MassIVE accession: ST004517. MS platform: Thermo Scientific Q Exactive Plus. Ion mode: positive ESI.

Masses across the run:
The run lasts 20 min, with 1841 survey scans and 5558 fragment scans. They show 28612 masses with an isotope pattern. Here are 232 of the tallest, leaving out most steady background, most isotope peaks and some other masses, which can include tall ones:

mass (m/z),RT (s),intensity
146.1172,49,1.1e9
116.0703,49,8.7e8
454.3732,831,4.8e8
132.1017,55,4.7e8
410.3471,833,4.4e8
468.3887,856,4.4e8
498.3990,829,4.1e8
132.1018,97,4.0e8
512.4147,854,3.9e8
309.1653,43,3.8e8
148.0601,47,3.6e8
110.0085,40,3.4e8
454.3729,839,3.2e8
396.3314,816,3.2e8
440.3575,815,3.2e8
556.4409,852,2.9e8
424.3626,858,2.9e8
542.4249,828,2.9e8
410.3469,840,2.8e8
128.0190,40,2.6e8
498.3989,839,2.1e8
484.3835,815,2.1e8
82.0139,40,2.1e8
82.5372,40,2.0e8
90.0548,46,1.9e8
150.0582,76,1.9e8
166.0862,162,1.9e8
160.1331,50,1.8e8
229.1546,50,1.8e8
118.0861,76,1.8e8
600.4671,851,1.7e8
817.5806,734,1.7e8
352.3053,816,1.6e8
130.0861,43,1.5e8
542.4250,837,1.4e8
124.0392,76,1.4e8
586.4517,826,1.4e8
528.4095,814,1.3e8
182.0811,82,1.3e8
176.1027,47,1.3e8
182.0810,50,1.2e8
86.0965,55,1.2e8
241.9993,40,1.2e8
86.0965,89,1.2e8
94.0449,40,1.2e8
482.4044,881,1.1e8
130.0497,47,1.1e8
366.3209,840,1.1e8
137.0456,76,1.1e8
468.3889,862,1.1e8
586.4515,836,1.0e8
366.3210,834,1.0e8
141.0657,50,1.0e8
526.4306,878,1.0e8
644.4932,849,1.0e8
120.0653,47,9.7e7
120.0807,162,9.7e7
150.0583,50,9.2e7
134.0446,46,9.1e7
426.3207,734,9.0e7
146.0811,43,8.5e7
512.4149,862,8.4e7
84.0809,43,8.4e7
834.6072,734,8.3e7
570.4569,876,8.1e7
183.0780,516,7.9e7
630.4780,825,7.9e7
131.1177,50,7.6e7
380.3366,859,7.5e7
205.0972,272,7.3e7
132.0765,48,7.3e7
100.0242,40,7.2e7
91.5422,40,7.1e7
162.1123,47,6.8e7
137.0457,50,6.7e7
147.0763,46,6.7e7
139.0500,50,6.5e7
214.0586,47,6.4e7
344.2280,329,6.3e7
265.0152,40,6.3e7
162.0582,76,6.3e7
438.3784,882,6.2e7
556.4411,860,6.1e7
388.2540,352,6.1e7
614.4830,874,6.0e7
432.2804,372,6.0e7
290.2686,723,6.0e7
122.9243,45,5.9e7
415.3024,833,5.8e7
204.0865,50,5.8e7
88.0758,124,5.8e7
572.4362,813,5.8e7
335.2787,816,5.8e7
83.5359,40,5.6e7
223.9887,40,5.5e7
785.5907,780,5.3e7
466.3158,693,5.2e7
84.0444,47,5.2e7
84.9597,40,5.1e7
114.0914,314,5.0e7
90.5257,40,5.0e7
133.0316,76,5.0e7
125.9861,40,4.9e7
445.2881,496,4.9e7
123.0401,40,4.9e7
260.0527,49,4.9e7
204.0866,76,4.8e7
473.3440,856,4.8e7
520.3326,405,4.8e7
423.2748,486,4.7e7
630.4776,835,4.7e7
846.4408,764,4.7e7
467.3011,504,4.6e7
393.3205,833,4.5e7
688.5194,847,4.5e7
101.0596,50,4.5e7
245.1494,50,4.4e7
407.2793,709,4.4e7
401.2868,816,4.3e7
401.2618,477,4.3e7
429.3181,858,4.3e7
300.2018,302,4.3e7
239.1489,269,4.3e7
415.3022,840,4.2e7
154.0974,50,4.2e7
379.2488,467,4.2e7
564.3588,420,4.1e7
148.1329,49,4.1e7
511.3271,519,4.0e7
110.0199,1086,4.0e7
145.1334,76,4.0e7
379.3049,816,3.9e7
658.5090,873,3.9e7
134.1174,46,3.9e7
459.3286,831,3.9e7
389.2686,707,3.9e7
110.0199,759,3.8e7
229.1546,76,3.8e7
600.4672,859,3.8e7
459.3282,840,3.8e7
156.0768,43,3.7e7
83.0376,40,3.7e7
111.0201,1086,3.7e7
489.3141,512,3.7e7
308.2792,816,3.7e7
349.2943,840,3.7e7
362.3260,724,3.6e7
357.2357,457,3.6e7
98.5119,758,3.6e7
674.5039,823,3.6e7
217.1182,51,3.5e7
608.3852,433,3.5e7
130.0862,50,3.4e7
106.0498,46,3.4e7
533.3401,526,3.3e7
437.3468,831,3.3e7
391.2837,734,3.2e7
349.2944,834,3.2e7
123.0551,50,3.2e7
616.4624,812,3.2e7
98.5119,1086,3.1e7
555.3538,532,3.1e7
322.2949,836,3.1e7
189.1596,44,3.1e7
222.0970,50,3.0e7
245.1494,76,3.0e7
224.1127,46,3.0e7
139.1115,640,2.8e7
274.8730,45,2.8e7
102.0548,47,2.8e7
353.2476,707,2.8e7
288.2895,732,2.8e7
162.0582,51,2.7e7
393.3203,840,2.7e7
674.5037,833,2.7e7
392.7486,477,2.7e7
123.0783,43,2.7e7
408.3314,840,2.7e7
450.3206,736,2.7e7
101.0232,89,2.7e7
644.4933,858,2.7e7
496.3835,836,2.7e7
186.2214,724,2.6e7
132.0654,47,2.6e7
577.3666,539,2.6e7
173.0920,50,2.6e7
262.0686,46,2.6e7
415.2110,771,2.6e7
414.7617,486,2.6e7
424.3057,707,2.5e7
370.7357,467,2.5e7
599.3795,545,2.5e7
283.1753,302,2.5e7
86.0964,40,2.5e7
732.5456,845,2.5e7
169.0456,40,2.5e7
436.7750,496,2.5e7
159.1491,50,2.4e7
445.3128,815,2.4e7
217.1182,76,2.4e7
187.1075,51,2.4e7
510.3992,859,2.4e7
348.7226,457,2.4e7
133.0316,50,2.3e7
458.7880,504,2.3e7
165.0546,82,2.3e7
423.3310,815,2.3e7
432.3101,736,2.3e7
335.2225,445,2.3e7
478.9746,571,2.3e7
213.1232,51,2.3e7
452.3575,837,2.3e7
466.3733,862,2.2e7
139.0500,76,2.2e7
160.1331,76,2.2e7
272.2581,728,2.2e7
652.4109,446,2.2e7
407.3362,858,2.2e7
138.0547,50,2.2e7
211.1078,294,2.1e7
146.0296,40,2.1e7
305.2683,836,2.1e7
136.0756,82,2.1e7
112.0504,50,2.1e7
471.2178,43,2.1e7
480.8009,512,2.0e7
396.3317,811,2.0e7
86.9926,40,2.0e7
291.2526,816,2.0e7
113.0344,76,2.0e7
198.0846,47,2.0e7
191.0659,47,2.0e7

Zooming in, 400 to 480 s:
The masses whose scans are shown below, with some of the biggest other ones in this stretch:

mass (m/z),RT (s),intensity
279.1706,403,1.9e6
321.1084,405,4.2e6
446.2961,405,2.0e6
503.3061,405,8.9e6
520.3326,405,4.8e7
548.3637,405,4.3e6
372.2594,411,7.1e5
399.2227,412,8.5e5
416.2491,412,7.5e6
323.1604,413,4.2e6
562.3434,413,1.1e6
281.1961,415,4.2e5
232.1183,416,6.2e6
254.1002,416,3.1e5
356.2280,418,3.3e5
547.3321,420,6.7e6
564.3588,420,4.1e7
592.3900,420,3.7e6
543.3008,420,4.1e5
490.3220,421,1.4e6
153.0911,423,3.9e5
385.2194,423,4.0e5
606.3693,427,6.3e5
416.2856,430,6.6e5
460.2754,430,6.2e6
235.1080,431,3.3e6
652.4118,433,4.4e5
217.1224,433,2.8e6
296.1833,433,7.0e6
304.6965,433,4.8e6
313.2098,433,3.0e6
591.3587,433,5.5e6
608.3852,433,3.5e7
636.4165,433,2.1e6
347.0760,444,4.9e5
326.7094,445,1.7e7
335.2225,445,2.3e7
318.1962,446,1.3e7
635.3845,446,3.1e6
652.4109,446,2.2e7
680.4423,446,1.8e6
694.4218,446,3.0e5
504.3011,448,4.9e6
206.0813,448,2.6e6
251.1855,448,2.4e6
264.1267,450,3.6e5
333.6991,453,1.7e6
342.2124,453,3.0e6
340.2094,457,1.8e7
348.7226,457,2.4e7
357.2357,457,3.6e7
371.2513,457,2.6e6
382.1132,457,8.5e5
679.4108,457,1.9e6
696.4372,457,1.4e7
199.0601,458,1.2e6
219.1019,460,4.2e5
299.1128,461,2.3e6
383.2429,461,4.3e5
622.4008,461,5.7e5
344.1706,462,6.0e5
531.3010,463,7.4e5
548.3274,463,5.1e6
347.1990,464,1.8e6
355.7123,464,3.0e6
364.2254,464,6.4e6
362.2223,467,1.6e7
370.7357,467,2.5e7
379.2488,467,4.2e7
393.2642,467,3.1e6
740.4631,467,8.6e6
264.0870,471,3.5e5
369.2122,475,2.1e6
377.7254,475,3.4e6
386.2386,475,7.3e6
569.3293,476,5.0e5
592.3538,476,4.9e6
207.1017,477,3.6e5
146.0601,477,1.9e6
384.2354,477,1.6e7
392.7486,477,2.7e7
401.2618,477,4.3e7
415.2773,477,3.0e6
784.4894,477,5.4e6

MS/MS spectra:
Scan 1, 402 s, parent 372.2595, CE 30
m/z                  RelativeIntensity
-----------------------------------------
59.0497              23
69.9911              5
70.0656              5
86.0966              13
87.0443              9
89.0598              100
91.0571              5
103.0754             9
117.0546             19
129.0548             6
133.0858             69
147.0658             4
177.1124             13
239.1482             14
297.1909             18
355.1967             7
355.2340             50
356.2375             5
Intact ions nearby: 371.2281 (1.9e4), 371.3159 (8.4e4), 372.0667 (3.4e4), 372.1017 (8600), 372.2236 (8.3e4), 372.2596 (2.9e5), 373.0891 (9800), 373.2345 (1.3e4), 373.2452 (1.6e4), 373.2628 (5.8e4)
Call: Ion C16H38NO8+, likely [M+NH4]+ of C16H34O8; structure open. Likely class: Organooxygen compounds.
Chance of each structure for C16H34O8 [M+NH4]+: COCCOCCOCCOCCOCCOCCOCCOC: 0.08; CC(O)COC(C)COCCOCCOCCOCCOCCO (in silico): 0.06; OCCCOCCOCCOCCOCCOCCOCCCO: 0.04; something else: 0.82
Annotated peaks: m/z 59.0497 C3H7O+; m/z 87.0443 C4H7O2+; m/z 89.0598 C4H9O2+; m/z 103.0754 C5H11O2+; m/z 117.0546 C5H9O3+; m/z 129.0548 C6H9O3+; m/z 147.0658 C6H11O4+; m/z 177.1124 C8H17O4+; m/z 239.1482 C10H23O6+; m/z 297.1909 C13H29O7+; m/z 355.2340 C16H35O8+

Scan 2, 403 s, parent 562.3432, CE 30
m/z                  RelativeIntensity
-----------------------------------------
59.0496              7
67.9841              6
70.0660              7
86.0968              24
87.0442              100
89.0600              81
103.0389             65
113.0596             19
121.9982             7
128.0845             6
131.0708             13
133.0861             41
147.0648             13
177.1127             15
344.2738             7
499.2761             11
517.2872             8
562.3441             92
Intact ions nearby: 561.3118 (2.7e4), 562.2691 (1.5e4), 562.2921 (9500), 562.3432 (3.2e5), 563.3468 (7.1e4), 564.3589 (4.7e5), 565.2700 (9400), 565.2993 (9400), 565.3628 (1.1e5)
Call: Ion formula C24H52NO13+; adduct and structure open. Likely class: Carboxylic acids and derivatives.
Annotated peaks: m/z 59.0496 C3H7O+; m/z 87.0442 C4H7O2+; m/z 89.0600 C4H9O2+; m/z 103.0389 C4H7O3+; m/z 113.0596 C6H9O2+; m/z 131.0708 C6H11O3+; m/z 147.0648 C6H11O4+; m/z 177.1127 C8H17O4+; m/z 499.2761 C22H43O12+; m/z 517.2872 C22H45O13+; m/z 562.3441 C24H52NO13+ (precursor)

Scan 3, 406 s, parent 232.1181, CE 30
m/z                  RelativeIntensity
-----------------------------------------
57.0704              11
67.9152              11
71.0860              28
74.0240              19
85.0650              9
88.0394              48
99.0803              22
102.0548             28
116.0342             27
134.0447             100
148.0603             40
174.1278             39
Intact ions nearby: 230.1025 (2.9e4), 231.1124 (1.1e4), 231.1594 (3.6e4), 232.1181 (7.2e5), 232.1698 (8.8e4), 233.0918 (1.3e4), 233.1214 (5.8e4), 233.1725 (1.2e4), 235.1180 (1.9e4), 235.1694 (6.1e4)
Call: Tentatively Asp-C6:0, CCCCCC(=O)NC(CC(=O)O)C(=O)O or a related isomer (C10H17NO5, [M+H]+). Likely class: Carboxylic acids and derivatives.
Chance of each structure for C10H17NO5 [M+H]+: Asp-C6:0, CCCCCC(=O)NC(CC(=O)O)C(=O)O: 0.23; something else: 0.77
Annotated peaks: m/z 57.0704 C4H9+; m/z 71.0860 C5H11+; m/z 74.0240 C2H4NO2+; m/z 85.0650 C5H9O+; m/z 88.0394 C3H6NO2+; m/z 99.0803 C6H11O+; m/z 102.0548 C4H8NO2+; m/z 116.0342 C4H6NO3+; m/z 134.0447 C4H8NO4+; m/z 148.0603 C5H10NO4+

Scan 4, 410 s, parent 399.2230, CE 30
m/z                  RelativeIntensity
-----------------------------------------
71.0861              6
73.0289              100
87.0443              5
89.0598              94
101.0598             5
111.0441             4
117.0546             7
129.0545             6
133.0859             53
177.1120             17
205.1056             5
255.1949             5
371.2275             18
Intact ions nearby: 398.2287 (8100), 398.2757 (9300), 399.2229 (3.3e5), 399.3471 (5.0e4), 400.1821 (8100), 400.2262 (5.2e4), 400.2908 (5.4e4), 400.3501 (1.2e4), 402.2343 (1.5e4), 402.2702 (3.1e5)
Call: Ion C17H35O10+, likely [M+H]+ of C17H34O10; structure open.
Chance of each structure for C17H34O10 [M+H]+: O=COCCOCCOCCOCCOCCOCCOCCOCCO (in silico): 0.17; O=C(O)CCOCCOCCOCCOCCOCCOCCOCCO: 0.15; something else: 0.68
Annotated peaks: m/z 71.0861 C5H11+; m/z 73.0289 C3H5O2+; m/z 87.0443 C4H7O2+; m/z 89.0598 C4H9O2+; m/z 101.0598 C5H9O2+; m/z 111.0441 C6H7O2+; m/z 117.0546 C5H9O3+; m/z 129.0545 C6H9O3+; m/z 177.1120 C8H17O4+; m/z 255.1949 C15H27O3+; m/z 371.2275 C16H35O9+

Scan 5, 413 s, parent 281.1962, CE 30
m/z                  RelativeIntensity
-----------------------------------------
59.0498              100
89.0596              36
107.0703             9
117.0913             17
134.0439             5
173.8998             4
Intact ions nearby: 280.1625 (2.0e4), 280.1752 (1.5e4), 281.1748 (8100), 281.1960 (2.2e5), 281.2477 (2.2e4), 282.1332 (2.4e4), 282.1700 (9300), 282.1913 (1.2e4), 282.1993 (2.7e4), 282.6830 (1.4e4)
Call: Ion C13H29O6+, likely [M+H]+ of C13H28O6; structure open.
Chance of each structure for C13H28O6 [M+H]+: COCC(O)COC(C)COC(C)COC(C)CO: 0.35; something else: 0.65
Annotated peaks: m/z 59.0498 C3H7O+; m/z 89.0596 C4H9O2+; m/z 107.0703 C4H11O3+; m/z 117.0913 C6H13O2+

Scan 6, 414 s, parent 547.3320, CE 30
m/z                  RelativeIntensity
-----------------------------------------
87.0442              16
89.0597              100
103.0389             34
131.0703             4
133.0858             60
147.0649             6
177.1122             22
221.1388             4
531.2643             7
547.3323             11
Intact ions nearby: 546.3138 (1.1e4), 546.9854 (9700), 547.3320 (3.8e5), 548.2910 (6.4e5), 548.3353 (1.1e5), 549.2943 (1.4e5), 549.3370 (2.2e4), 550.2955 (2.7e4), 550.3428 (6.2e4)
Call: Likely dodecaethylene glycol, OCCOCCOCCOCCOCCOCCOCCOCCOCCOCCOCCOCCO (C24H50O13, [M+H]+). Likely class: Organooxygen compounds.
Chance of each structure for C24H50O13 [M+H]+: dodecaethylene glycol, OCCOCCOCCOCCOCCOCCOCCOCCOCCOCCOCCOCCO: 0.81; something else: 0.19
Annotated peaks: m/z 87.0442 C4H7O2+; m/z 89.0597 C4H9O2+ (*CCOCCO); m/z 103.0389 C4H7O3+; m/z 131.0703 C6H11O3+; m/z 147.0649 C6H11O4+; m/z 177.1122 C8H17O4+ (*CCOCCOCCOCCO); m/z 221.1388 C10H21O5+ (*CCOCCOCCOCCOCCO); m/z 547.3323 C24H51O13+ (precursor)

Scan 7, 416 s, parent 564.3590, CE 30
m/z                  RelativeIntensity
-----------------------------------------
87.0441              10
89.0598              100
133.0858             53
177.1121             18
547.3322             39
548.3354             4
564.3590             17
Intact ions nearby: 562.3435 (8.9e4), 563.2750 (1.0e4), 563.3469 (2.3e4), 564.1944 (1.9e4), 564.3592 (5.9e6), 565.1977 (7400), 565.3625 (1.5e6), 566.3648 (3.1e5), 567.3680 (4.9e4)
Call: Elutes with scan 6, and together they fit one molecule, C24H50O13, as [M+H]+ there and [M+NH4]+ here. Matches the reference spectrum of dodecaethylene glycol. Formula C24H50O13, ion [M+NH4]+, structure C(COCCOCCOCCOCCOCCOCCOCCOCCOCCOCCO)OCCO. Belongs to Organic oxygen compounds / Organooxygen compounds.
Annotated peaks: m/z 87.0441 C4H7O2+; m/z 89.0598 C4H9O2+ (*CCOCCO); m/z 177.1121 C8H17O4+ (*CCOCCOCCOCCO); m/z 547.3322 C24H51O13+; m/z 564.3590 C24H54NO13+ (precursor)

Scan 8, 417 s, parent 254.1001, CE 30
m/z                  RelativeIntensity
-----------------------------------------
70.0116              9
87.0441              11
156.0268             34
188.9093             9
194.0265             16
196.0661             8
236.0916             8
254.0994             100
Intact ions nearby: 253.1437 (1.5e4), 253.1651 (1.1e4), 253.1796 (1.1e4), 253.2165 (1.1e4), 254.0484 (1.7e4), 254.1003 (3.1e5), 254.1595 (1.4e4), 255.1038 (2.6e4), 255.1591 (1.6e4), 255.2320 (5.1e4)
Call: Comes out with scan 3, and together they fit one molecule, C10H17NO5, as [M+H]+ there and [M+Na]+ here. So this ion is probably C10H17NNaO5+.

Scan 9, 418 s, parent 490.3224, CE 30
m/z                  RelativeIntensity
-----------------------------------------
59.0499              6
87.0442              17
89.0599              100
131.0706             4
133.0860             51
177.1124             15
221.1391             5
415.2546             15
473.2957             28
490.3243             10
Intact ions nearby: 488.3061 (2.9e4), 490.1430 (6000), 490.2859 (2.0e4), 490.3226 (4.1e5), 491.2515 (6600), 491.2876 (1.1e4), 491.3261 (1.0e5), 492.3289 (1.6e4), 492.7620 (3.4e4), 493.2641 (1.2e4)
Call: Ion C21H48NO11+, likely [M+NH4]+ of C21H44O11; structure open. Likely class: Organooxygen compounds.
Annotated peaks: m/z 59.0499 C3H7O+; m/z 87.0442 C4H7O2+; m/z 89.0599 C4H9O2+; m/z 131.0706 C6H11O3+; m/z 177.1124 C8H17O4+; m/z 221.1391 C10H21O5+; m/z 415.2546 C18H39O10+; m/z 473.2957 C21H45O11+; m/z 490.3243 C21H48NO11+ (precursor)

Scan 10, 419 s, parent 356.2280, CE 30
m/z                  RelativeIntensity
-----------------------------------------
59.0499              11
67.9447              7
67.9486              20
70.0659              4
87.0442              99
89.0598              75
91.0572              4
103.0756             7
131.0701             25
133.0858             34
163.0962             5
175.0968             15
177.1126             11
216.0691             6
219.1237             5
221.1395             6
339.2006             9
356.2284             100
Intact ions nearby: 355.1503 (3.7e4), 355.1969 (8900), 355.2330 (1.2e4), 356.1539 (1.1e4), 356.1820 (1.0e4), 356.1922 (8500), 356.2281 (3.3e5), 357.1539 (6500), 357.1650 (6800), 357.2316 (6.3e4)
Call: Ion C15H34NO8+, likely [M+NH4]+ of C15H30O8; structure open.
Chance of each structure for C15H30O8 [M+NH4]+: COCCOCCOCCOCCOCCOCCC(=O)OC: 0.40; COCCOCCOCCOCCOCCOCCOCC=O: 0.04; something else: 0.56
Annotated peaks: m/z 59.0499 C3H7O+; m/z 87.0442 C4H7O2+; m/z 89.0598 C4H9O2+; m/z 103.0756 C5H11O2+; m/z 131.0701 C6H11O3+; m/z 163.0962 C7H15O4+; m/z 175.0968 C8H15O4+; m/z 177.1126 C8H17O4+; m/z 339.2006 C15H31O8+; m/z 356.2284 C15H34NO8+ (precursor)

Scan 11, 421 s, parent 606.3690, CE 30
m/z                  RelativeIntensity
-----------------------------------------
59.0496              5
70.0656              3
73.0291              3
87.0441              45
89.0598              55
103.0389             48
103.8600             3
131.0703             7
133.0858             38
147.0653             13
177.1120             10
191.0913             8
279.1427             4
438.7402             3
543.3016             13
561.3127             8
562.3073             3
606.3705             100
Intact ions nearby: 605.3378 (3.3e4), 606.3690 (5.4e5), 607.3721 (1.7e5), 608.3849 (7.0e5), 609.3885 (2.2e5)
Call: Ion C26H56NO14+, likely [M+NH4]+ of C26H52O14; structure open.
Chance of each structure for C26H52O14 [M+NH4]+: CCOC(=O)COCCOCCOCCOCCOCCOCCOCCOCCOCCOCCOCCO (in silico): 0.11; COC(=O)CCOCCOCCOCCOCCOCCOCCOCCOCCOCCOCCOCCO: 0.06; something else: 0.83
Annotated peaks: m/z 59.0496 C3H7O+; m/z 73.0291 C3H5O2+; m/z 87.0441 C4H7O2+; m/z 89.0598 C4H9O2+; m/z 103.0389 C4H7O3+; m/z 131.0703 C6H11O3+; m/z 147.0653 C6H11O4+; m/z 177.1120 C8H17O4+; m/z 191.0913 C8H15O5+; m/z 279.1427 C12H23O7+; m/z 543.3016 C24H47O13+; m/z 561.3127 C24H49O14+; m/z 562.3073 C23H48NO14+; m/z 606.3705 C26H56NO14+ (precursor)

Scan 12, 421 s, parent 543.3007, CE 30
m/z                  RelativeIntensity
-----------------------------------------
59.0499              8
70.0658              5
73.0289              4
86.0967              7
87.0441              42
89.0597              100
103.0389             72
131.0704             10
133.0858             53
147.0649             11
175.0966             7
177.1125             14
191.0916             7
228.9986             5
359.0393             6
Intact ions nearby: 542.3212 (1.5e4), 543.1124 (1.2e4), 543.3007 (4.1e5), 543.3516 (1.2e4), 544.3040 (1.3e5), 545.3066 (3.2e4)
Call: Ion formula C24H47O13+; adduct and structure open.
Chance of each structure for C24H46O13 [M+H]+: CC(C)(C)OC(=O)COCCOCCOCCOCCOCCOCCOCCOCCOCC(=O)O: 0.14; something else: 0.86
Annotated peaks: m/z 59.0499 C3H7O+; m/z 73.0289 C3H5O2+; m/z 87.0441 C4H7O2+; m/z 89.0597 C4H9O2+; m/z 103.0389 C4H7O3+; m/z 131.0704 C6H11O3+; m/z 147.0649 C6H11O4+; m/z 175.0966 C8H15O4+; m/z 177.1125 C8H17O4+; m/z 191.0916 C8H15O5+; m/z 228.9986 C8H5O8+

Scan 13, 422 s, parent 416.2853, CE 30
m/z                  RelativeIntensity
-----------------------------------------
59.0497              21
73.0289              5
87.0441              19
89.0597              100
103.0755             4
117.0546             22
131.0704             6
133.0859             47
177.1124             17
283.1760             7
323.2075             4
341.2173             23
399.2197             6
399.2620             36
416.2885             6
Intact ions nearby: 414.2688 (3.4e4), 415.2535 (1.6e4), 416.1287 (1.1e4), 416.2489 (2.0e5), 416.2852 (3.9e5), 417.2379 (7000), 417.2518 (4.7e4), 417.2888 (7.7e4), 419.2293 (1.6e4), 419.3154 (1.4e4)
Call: Ion C18H42NO9+, likely [M+NH4]+ of C18H38O9; structure open. Likely class: Organooxygen compounds.
Chance of each structure for C18H38O9 [M+NH4]+: CC(O)COC(C)COCCOCCOCCOCCOCCOCCO (in silico): 0.13; COCCOCCOCCOCCOCCOCCOCCOCCCO: 0.05; COCCOCCOCCOCCOCCOCCOCCOCCOC: 0.05; CC(CO)OCC(C)OCCOCCOCCOCCOCCOCCO (in silico): 0.03; something else: 0.74
Annotated peaks: m/z 59.0497 C3H7O+; m/z 73.0289 C3H5O2+; m/z 87.0441 C4H7O2+; m/z 89.0597 C4H9O2+; m/z 103.0755 C5H11O2+; m/z 117.0546 C5H9O3+; m/z 131.0704 C6H11O3+; m/z 177.1124 C8H17O4+; m/z 283.1760 C12H27O7+; m/z 323.2075 C15H31O7+; m/z 341.2173 C15H33O8+; m/z 416.2885 C18H42NO9+ (precursor)

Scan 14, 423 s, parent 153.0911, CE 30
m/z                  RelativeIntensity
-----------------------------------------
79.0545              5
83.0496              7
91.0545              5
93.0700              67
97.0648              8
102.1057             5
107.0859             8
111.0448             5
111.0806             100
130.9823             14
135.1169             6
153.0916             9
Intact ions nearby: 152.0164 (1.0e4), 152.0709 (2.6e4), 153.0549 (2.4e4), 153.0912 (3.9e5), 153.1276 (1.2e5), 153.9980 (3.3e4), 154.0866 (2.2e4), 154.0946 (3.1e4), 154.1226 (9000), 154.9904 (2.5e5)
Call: Ion formula C9H13O2+; adduct and structure open.
Annotated peaks: m/z 79.0545 C6H7+; m/z 83.0496 C5H7O+; m/z 91.0545 C7H7+; m/z 93.0700 C7H9+; m/z 97.0648 C6H9O+; m/z 107.0859 C8H11+; m/z 111.0448 C6H7O2+; m/z 111.0806 C7H11O+; m/z 153.0916 C9H13O2+ (precursor)

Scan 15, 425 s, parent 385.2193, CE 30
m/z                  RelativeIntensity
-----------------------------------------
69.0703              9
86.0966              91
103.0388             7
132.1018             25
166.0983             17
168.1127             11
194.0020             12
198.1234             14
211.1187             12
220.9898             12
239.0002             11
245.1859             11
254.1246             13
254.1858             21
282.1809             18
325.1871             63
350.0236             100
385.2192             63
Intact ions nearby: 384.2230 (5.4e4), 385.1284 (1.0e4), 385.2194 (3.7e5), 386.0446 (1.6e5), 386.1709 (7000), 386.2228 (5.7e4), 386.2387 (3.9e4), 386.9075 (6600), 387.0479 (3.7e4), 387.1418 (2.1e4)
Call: Ion formula probably C16H29N6O5+.
Annotated peaks: m/z 69.0703 C5H9+; m/z 86.0966 C5H12N+; m/z 103.0388 C4H7O3+; m/z 132.1018 C6H14NO2+; m/z 166.0983 C8H12N3O+; m/z 168.1127 C8H14N3O+; m/z 198.1234 C9H16N3O2+; m/z 211.1187 C9H15N4O2+; m/z 245.1859 C12H25N2O3+; m/z 254.1246 C10H16N5O3+; m/z 254.1858 C13H24N3O2+; m/z 282.1809 C14H24N3O3+; m/z 325.1871 C15H25N4O4+; m/z 385.2192 C16H29N6O5+ (precursor)

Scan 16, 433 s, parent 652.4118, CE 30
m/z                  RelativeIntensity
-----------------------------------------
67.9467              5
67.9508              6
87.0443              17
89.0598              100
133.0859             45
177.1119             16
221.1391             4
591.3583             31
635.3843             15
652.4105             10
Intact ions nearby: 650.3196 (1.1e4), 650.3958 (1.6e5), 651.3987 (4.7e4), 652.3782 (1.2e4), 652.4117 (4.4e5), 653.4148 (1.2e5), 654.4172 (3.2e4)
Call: [M+NH4]+ of C28H58O15; best candidate, uncertain: HO-PEG14-OH, OCCOCCOCCOCCOCCOCCOCCOCCOCCOCCOCCOCCOCCOCCO. Likely class: Organooxygen compounds.
Chance of each structure for C28H58O15 [M+NH4]+: HO-PEG14-OH, OCCOCCOCCOCCOCCOCCOCCOCCOCCOCCOCCOCCOCCOCCO: 0.60; something else: 0.40
Annotated peaks: m/z 87.0443 C4H7O2+; m/z 89.0598 C4H9O2+; m/z 177.1119 C8H17O4+; m/z 221.1391 C10H21O5+; m/z 591.3583 C26H55O14+; m/z 635.3843 C28H59O15+; m/z 652.4105 C28H62NO15+ (precursor)

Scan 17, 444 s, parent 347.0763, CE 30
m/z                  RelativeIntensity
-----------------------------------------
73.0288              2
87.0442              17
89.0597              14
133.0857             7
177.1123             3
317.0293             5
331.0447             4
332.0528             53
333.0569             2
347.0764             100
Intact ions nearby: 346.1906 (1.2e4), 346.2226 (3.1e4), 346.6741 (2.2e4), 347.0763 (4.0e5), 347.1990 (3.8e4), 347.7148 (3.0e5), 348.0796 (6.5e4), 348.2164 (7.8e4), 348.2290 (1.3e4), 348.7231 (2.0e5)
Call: Ion C17H15O8+, likely [M+H]+ of C17H14O8; structure open. Likely class: Flavonoids. The spectrum may be mixed.
Chance of each structure for C17H14O8 [M+H]+: Limocitrin, COc1cc(-c2oc3c(OC)c(O)cc(O)c3c(=O)c2O)ccc1O: 0.13; Spinacetin, COc1cc(-c2oc3cc(O)c(OC)c(O)c3c(=O)c2O)ccc1O: 0.07; Gossypetin 3,3'-dimethyl ether-1, COc1cc(-c2oc3c(O)c(O)cc(O)c3c(=O)c2OC)ccc1O: 0.04; something else: 0.76
Annotated peaks: m/z 73.0288 C3H5O2+; m/z 87.0442 C4H7O2+; m/z 317.0293 C15H9O8+; m/z 331.0447 C16H11O8+; m/z 332.0528 C16H12O8+•; m/z 347.0764 C17H15O8+ (precursor)

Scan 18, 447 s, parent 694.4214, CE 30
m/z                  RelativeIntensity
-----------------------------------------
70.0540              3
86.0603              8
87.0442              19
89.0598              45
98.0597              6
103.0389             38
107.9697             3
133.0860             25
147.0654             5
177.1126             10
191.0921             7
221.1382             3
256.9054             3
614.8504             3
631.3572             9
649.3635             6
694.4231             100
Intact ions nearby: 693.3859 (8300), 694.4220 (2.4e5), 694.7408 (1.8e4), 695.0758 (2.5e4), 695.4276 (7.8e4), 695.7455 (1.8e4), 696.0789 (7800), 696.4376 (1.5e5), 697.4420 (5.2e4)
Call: Ion C30H64NO16+, likely [M+NH4]+ of C30H60O16; structure open. Likely class: Carboxylic acids and derivatives.
Chance of each structure for C30H60O16 [M+NH4]+: CCOC(=O)COCCOCCOCCOCCOCCOCCOCCOCCOCCOCCOCCOCCOCCO (in silico): 0.11; COCCOCCOCCOCCOCCOCCOCCOCCOCCOCCOCCOCCOCCOCC(=O)OC: 0.04; something else: 0.85
Annotated peaks: m/z 87.0442 C4H7O2+; m/z 89.0598 C4H9O2+; m/z 103.0389 C4H7O3+; m/z 147.0654 C6H11O4+; m/z 177.1126 C8H17O4+; m/z 191.0921 C8H15O5+; m/z 221.1382 C10H21O5+; m/z 649.3635 C28H57O16+; m/z 694.4231 C30H64NO16+ (precursor)

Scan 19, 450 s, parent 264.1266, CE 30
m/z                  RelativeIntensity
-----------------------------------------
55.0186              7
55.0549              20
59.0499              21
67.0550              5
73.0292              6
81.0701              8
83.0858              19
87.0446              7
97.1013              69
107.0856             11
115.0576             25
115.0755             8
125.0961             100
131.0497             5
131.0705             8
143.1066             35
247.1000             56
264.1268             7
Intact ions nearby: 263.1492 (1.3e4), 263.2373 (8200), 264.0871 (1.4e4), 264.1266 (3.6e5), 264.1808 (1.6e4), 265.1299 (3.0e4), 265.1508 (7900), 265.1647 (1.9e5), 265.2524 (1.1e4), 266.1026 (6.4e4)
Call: Ion formula C11H22NO4S+; adduct and structure open. Likely class: Carboxylic acids and derivatives.
Annotated peaks: m/z 55.0186 C3H3O+; m/z 55.0549 C4H7+; m/z 59.0499 C3H7O+; m/z 67.0550 C5H7+; m/z 73.0292 C3H5O2+; m/z 81.0701 C6H9+; m/z 83.0858 C6H11+; m/z 87.0446 C4H7O2+; m/z 97.1013 C7H13+; m/z 107.0856 C8H11+; m/z 115.0576 C6H11S+; m/z 115.0755 C6H11O2+; m/z 125.0961 C8H13O+; m/z 131.0497 C9H7O+; m/z 131.0705 C6H11O3+; m/z 143.1066 C8H15O2+; m/z 247.1000 C11H19O4S+; m/z 264.1268 C11H22NO4S+ (precursor)

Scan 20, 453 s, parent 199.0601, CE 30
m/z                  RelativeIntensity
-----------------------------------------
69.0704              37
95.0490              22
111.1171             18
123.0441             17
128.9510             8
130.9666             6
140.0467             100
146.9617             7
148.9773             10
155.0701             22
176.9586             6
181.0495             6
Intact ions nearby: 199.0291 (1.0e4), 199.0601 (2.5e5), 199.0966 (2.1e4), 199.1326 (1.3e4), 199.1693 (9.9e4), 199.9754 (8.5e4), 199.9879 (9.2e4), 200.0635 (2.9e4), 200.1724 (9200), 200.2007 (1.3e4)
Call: Ion formula C9H11O5+; adduct and structure open.
Annotated peaks: m/z 69.0704 C5H9+; m/z 95.0490 C6H7O+; m/z 123.0441 C7H7O2+; m/z 140.0467 C7H8O3+•; m/z 155.0701 C8H11O3+; m/z 181.0495 C9H9O4+

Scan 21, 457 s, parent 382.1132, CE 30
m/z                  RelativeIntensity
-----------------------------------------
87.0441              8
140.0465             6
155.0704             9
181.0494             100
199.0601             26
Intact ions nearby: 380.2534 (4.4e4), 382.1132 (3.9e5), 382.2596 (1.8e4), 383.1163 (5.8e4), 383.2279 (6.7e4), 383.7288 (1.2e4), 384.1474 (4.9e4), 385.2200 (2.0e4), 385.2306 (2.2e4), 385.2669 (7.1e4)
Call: Ion formula C17H20NO9+; adduct and structure open.
Annotated peaks: m/z 87.0441 C4H7O2+; m/z 155.0704 C8H11O3+; m/z 181.0494 C9H9O4+; m/z 199.0601 C9H11O5+

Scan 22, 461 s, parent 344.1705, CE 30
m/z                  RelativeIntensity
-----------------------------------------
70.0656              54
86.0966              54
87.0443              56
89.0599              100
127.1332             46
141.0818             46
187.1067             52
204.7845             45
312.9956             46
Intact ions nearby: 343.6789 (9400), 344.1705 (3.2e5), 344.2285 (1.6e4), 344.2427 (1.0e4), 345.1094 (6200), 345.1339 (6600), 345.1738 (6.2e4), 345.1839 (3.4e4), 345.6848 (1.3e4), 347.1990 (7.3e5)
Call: Ion formula C16H26NO7+; adduct and structure open. May be an in-source fragment.
Annotated peaks: m/z 70.0656 C4H8N+; m/z 86.0966 C5H12N+; m/z 87.0443 C4H7O2+; m/z 89.0599 C4H9O2+

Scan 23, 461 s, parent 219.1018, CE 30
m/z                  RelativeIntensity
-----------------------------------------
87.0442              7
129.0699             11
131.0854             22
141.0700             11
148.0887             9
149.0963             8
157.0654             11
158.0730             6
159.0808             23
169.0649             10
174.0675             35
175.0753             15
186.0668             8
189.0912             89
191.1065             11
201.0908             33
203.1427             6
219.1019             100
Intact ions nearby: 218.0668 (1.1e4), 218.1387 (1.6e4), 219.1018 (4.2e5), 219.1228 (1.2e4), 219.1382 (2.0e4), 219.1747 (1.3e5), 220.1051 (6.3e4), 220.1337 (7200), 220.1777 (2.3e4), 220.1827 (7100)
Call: Ion formula C13H15O3+; adduct and structure open.
Annotated peaks: m/z 87.0442 C4H7O2+; m/z 129.0699 C10H9+; m/z 131.0854 C10H11+; m/z 141.0700 C11H9+; m/z 148.0887 C10H12O+•; m/z 149.0963 C10H13O+; m/z 157.0654 C11H9O+; m/z 159.0808 C11H11O+; m/z 169.0649 C12H9O+; m/z 174.0675 C11H10O2+•; m/z 175.0753 C11H11O2+; m/z 189.0912 C12H13O2+; m/z 191.1065 C12H15O2+; m/z 201.0908 C13H13O2+; m/z 219.1019 C13H15O3+ (precursor)

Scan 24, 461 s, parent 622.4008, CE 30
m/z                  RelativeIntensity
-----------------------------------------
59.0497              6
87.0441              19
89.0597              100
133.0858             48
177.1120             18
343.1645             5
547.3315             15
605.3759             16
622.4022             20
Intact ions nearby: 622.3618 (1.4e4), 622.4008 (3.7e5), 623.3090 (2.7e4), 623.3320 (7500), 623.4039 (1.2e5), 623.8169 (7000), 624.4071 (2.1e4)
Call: Ion C27H60NO14+, likely [M+NH4]+ of C27H56O14; structure open. Likely class: Organooxygen compounds.
Annotated peaks: m/z 59.0497 C3H7O+; m/z 87.0441 C4H7O2+; m/z 89.0597 C4H9O2+; m/z 177.1120 C8H17O4+; m/z 547.3315 C24H51O13+; m/z 605.3759 C27H57O14+; m/z 622.4022 C27H60NO14+ (precursor)

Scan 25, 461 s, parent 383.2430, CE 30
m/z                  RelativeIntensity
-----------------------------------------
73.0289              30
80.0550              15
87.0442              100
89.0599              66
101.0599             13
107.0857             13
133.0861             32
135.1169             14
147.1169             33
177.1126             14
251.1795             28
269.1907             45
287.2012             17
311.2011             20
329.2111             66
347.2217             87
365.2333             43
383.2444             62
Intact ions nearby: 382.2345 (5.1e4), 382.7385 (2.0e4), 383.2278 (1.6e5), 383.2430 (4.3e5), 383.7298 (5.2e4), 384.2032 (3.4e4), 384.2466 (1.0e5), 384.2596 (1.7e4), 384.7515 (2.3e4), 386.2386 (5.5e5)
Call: Ion formula C21H35O6+; adduct and structure open.
Annotated peaks: m/z 73.0289 C3H5O2+; m/z 87.0442 C4H7O2+; m/z 101.0599 C5H9O2+; m/z 107.0857 C8H11+; m/z 135.1169 C10H15+; m/z 147.1169 C11H15+; m/z 251.1795 C19H23+; m/z 269.1907 C19H25O+; m/z 287.2012 C19H27O2+; m/z 311.2011 C21H27O2+; m/z 329.2111 C21H29O3+; m/z 347.2217 C21H31O4+; m/z 365.2333 C21H33O5+; m/z 383.2444 C21H35O6+ (precursor)

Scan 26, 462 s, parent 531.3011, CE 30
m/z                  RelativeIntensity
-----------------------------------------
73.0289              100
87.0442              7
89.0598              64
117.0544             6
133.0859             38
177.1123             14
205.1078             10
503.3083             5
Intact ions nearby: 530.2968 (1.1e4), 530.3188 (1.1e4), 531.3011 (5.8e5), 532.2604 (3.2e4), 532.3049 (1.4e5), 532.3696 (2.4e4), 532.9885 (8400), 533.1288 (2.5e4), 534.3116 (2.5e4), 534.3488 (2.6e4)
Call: Ion C23H47O13+, likely [M+H]+ of C23H46O13; structure open.
Chance of each structure for C23H46O13 [M+H]+: COC(=O)COCCOCCOCCOCCOCCOCCOCCOCCOCCOCCO: 0.30; O=C(O)CCOCCOCCOCCOCCOCCOCCOCCOCCOCCOCCO: 0.27; something else: 0.43
Annotated peaks: m/z 73.0289 C3H5O2+; m/z 87.0442 C4H7O2+; m/z 89.0598 C4H9O2+; m/z 117.0544 C5H9O3+; m/z 177.1123 C8H17O4+; m/z 205.1078 C9H17O5+; m/z 503.3083 C22H47O12+

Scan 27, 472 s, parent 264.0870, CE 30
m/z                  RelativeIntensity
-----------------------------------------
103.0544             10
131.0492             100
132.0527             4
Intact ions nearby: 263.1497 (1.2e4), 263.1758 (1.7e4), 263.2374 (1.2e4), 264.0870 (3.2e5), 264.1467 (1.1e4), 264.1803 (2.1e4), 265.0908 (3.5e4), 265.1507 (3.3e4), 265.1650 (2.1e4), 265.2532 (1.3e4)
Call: Ion formula probably C13H14NO5+.
Annotated peaks: m/z 103.0544 C8H7+; m/z 131.0492 C9H7O+

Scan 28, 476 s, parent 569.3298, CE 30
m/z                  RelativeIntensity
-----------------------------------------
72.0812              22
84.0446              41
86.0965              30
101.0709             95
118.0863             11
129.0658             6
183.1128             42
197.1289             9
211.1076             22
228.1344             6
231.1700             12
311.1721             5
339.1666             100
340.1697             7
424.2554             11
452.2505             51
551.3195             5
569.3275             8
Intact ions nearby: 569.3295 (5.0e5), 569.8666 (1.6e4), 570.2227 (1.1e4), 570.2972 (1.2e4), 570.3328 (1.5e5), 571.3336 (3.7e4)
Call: Ion C26H45N6O8+, likely [M+H]+ of C26H44N6O8; structure open. Likely class: Polypeptides.
Chance of each structure for C26H44N6O8 [M+H]+: CCC(C)C(NC(=O)C(CCC(N)=O)NC(=O)C(NC(=O)C1CCC(=O)N1)C(C)C)C(=O)NC(C(=O)O)C(C)C (in silico): 0.06; CC(C)CC(NC(=O)C(CCC(N)=O)NC(=O)C(NC(=O)C1CCC(=O)N1)C(C)C)C(=O)NC(C(=O)O)C(C)C (in silico): 0.05; something else: 0.89
Annotated peaks: m/z 72.0812 C4H10N+; m/z 84.0446 C4H6NO+; m/z 86.0965 C5H12N+; m/z 101.0709 C4H9N2O+; m/z 118.0863 C5H12NO2+; m/z 129.0658 C5H9N2O2+; m/z 183.1128 C9H15N2O2+; m/z 197.1289 C10H17N2O2+; m/z 211.1076 C10H15N2O3+; m/z 228.1344 C10H18N3O3+; m/z 231.1700 C11H23N2O3+; m/z 311.1721 C14H23N4O4+; m/z 339.1666 C15H23N4O5+; m/z 424.2554 C20H34N5O5+; m/z 452.2505 C21H34N5O6+; m/z 551.3195 C26H43N6O7+; m/z 569.3275 C26H45N6O8+ (precursor)

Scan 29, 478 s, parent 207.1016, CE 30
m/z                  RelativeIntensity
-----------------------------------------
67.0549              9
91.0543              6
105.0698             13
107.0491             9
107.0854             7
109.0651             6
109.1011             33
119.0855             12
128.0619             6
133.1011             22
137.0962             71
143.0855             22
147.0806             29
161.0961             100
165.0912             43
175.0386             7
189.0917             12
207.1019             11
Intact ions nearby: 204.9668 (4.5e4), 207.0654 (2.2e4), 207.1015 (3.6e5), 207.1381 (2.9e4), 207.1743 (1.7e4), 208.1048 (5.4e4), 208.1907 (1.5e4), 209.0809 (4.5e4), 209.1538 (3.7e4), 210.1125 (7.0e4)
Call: Ion formula C12H15O3+; adduct and structure open.
Annotated peaks: m/z 67.0549 C5H7+; m/z 91.0543 C7H7+; m/z 105.0698 C8H9+; m/z 107.0491 C7H7O+; m/z 107.0854 C8H11+; m/z 109.0651 C7H9O+; m/z 109.1011 C8H13+; m/z 119.0855 C9H11+; m/z 137.0962 C9H13O+; m/z 143.0855 C11H11+; m/z 147.0806 C10H11O+; m/z 161.0961 C11H13O+; m/z 165.0912 C10H13O2+; m/z 189.0917 C12H13O2+; m/z 207.1019 C12H15O3+ (precursor)

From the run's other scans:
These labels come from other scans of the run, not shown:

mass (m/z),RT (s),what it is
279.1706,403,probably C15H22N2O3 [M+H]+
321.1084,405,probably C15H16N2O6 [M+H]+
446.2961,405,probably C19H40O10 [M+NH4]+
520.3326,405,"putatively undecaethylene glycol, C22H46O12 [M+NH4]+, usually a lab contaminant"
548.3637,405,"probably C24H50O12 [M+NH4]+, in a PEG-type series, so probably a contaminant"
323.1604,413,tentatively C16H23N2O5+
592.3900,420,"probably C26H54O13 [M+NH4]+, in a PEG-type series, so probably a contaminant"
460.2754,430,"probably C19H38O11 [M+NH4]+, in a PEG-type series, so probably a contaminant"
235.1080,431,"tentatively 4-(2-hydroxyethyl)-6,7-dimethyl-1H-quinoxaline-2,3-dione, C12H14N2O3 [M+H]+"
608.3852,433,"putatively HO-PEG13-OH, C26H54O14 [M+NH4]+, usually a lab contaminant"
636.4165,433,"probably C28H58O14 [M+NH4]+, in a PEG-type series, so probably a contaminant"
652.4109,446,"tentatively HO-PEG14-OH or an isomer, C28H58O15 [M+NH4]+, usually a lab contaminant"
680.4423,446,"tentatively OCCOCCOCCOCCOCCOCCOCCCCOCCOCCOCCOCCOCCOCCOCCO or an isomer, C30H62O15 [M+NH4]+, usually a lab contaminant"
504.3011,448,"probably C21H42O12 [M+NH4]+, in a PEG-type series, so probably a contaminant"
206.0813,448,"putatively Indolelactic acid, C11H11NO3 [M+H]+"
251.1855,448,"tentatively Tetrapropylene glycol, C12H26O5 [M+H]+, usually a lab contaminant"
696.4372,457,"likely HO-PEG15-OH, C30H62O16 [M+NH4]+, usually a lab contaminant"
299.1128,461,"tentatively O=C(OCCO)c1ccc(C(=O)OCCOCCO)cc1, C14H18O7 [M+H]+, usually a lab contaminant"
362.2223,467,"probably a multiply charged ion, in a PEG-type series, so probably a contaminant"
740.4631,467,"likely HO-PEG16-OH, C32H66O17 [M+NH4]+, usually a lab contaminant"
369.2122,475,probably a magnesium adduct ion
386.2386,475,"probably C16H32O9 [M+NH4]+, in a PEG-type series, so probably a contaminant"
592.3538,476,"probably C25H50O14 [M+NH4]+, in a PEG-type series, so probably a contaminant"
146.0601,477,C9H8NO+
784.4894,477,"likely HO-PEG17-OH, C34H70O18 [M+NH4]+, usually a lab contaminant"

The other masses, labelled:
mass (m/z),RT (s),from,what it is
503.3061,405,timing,"probably [M+H]+ of the molecule that gives 520.3326 (putatively undecaethylene glycol), usually a lab contaminant"
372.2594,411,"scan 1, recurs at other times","probably C16H34O8 [M+NH4]+ (perhaps background, or a peak's tail)"
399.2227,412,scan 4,probably C17H34O10 [M+H]+
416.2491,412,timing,probably [M+NH4]+ of the molecule that gives 399.2227 (C17H34O10)
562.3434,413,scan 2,C24H52NO13+
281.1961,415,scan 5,probably C13H28O6 [M+H]+
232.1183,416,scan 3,"tentatively Asp-C6:0 or an isomer, C10H17NO5 [M+H]+"
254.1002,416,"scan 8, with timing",probably [M+Na]+ of the molecule that gives 232.1183 (tentatively Asp-C6:0 or an isomer)
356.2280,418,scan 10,probably C15H30O8 [M+NH4]+
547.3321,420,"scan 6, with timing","probably [M+H]+ of the molecule that gives 564.3588 (putatively dodecaethylene glycol), usually a lab contaminant"
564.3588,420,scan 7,"putatively dodecaethylene glycol, C24H50O13 [M+NH4]+, usually a lab contaminant"
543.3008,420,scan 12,C24H47O13+
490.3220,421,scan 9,probably C21H44O11 [M+NH4]+
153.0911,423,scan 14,C9H13O2+
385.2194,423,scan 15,tentatively C16H29N6O5+
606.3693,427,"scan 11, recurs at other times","probably C26H52O14 [M+NH4]+ (perhaps background, or a peak's tail)"
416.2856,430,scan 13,probably C18H38O9 [M+NH4]+
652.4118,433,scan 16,"tentatively HO-PEG14-OH, C28H58O15 [M+NH4]+, usually a lab contaminant"
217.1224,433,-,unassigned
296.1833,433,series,"probably an ethoxylated polymer, one of a series with steps of C2H4O"
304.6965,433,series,"probably an ethoxylated polymer, one of a series with steps of C2H4O"
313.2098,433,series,"probably an ethoxylated polymer, one of a series with steps of C2H4O"
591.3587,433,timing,"probably [M+H]+ of the molecule that gives 608.3852 (putatively HO-PEG13-OH), usually a lab contaminant"
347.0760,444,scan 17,probably C17H14O8 [M+H]+ (the spectrum may be mixed)
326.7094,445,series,"probably an ethoxylated polymer, one of a series with steps of C2H4O"
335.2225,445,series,"probably an ethoxylated polymer, one of a series with steps of C2H4O"
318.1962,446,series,"probably an ethoxylated polymer, one of a series with steps of C2H4O"
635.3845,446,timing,"probably [M+H]+ of the molecule that gives 652.4109 (tentatively HO-PEG14-OH or an isomer), usually a lab contaminant"
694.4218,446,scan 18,probably C30H60O16 [M+NH4]+
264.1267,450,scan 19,C11H22NO4S+
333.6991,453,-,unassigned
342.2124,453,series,"probably an ethoxylated polymer, one of a series with steps of C2H4O"
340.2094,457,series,"probably an ethoxylated polymer, one of a series with steps of C2H4O"
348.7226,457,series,"probably an ethoxylated polymer, one of a series with steps of C2H4O"
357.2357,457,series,"probably an ethoxylated polymer, one of a series with steps of C2H4O"
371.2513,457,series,"probably an ethoxylated polymer, one of a series with steps of C2H4O"
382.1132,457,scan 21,C17H20NO9+
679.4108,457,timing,"probably [M+H]+ of the molecule that gives 696.4372 (likely HO-PEG15-OH), usually a lab contaminant"
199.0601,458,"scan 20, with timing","C9H11O5+, probably an in-source fragment of the molecule that gives 382.1132 (C17H20NO9+)"
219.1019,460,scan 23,C13H15O3+
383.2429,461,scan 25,C21H35O6+
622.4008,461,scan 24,probably C27H56O14 [M+NH4]+
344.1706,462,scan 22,probably C16H26NO7+
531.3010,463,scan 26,probably C23H46O13 [M+H]+
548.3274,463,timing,probably [M+NH4]+ of the molecule that gives 531.3010 (C23H46O13)
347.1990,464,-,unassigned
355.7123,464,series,"probably an ethoxylated polymer, one of a series with steps of C2H4O"
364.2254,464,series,"probably an ethoxylated polymer, one of a series with steps of C2H4O"
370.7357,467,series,"probably an ethoxylated polymer, one of a series with steps of C2H4O"
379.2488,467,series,"probably an ethoxylated polymer, one of a series with steps of C2H4O"
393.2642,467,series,"probably an ethoxylated polymer, one of a series with steps of C2H4O"
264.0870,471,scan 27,tentatively C13H14NO5+
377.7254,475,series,"probably an ethoxylated polymer, one of a series with steps of C2H4O"
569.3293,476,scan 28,probably C26H44N6O8 [M+H]+
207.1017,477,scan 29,C12H15O3+
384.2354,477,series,"probably an ethoxylated polymer, one of a series with steps of C2H4O"
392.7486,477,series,"probably an ethoxylated polymer, one of a series with steps of C2H4O"
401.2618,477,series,"probably an ethoxylated polymer, one of a series with steps of C2H4O"
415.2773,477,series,"probably an ethoxylated polymer, one of a series with steps of C2H4O"

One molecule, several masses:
- At 405 s, 2 masses probably come from one molecule, putatively undecaethylene glycol (C22H46O12), usually a lab contaminant: 520.3326 [M+NH4]+ and 503.3061 [M+H]+.
- At 412 s, 2 masses probably come from one molecule, C17H34O10: 399.2227 [M+H]+ and 416.2491 [M+NH4]+.
- At 416 s, 2 masses probably come from one molecule, tentatively Asp-C6:0 or an isomer (C10H17NO5): 232.1183 [M+H]+ and 254.1002 [M+Na]+.
- At 420 s, 2 masses probably come from one molecule, putatively dodecaethylene glycol (C24H50O13), usually a lab contaminant: 564.3588 [M+NH4]+ and 547.3321 [M+H]+.
- At 433 s, 2 masses probably come from one molecule, putatively HO-PEG13-OH (C26H54O14), usually a lab contaminant: 608.3852 [M+NH4]+ and 591.3587 [M+H]+.
- At 446 s, 2 masses probably come from one molecule, tentatively HO-PEG14-OH or an isomer (C28H58O15), usually a lab contaminant: 652.4109 [M+NH4]+ and 635.3845 [M+H]+.
- At 457 s, 2 masses probably come from one molecule, likely HO-PEG15-OH (C30H62O16), usually a lab contaminant: 696.4372 [M+NH4]+ and 679.4108 [M+H]+.
- At 463 s, 2 masses probably come from one molecule, C23H46O13: 531.3010 [M+H]+ and 548.3274 [M+NH4]+.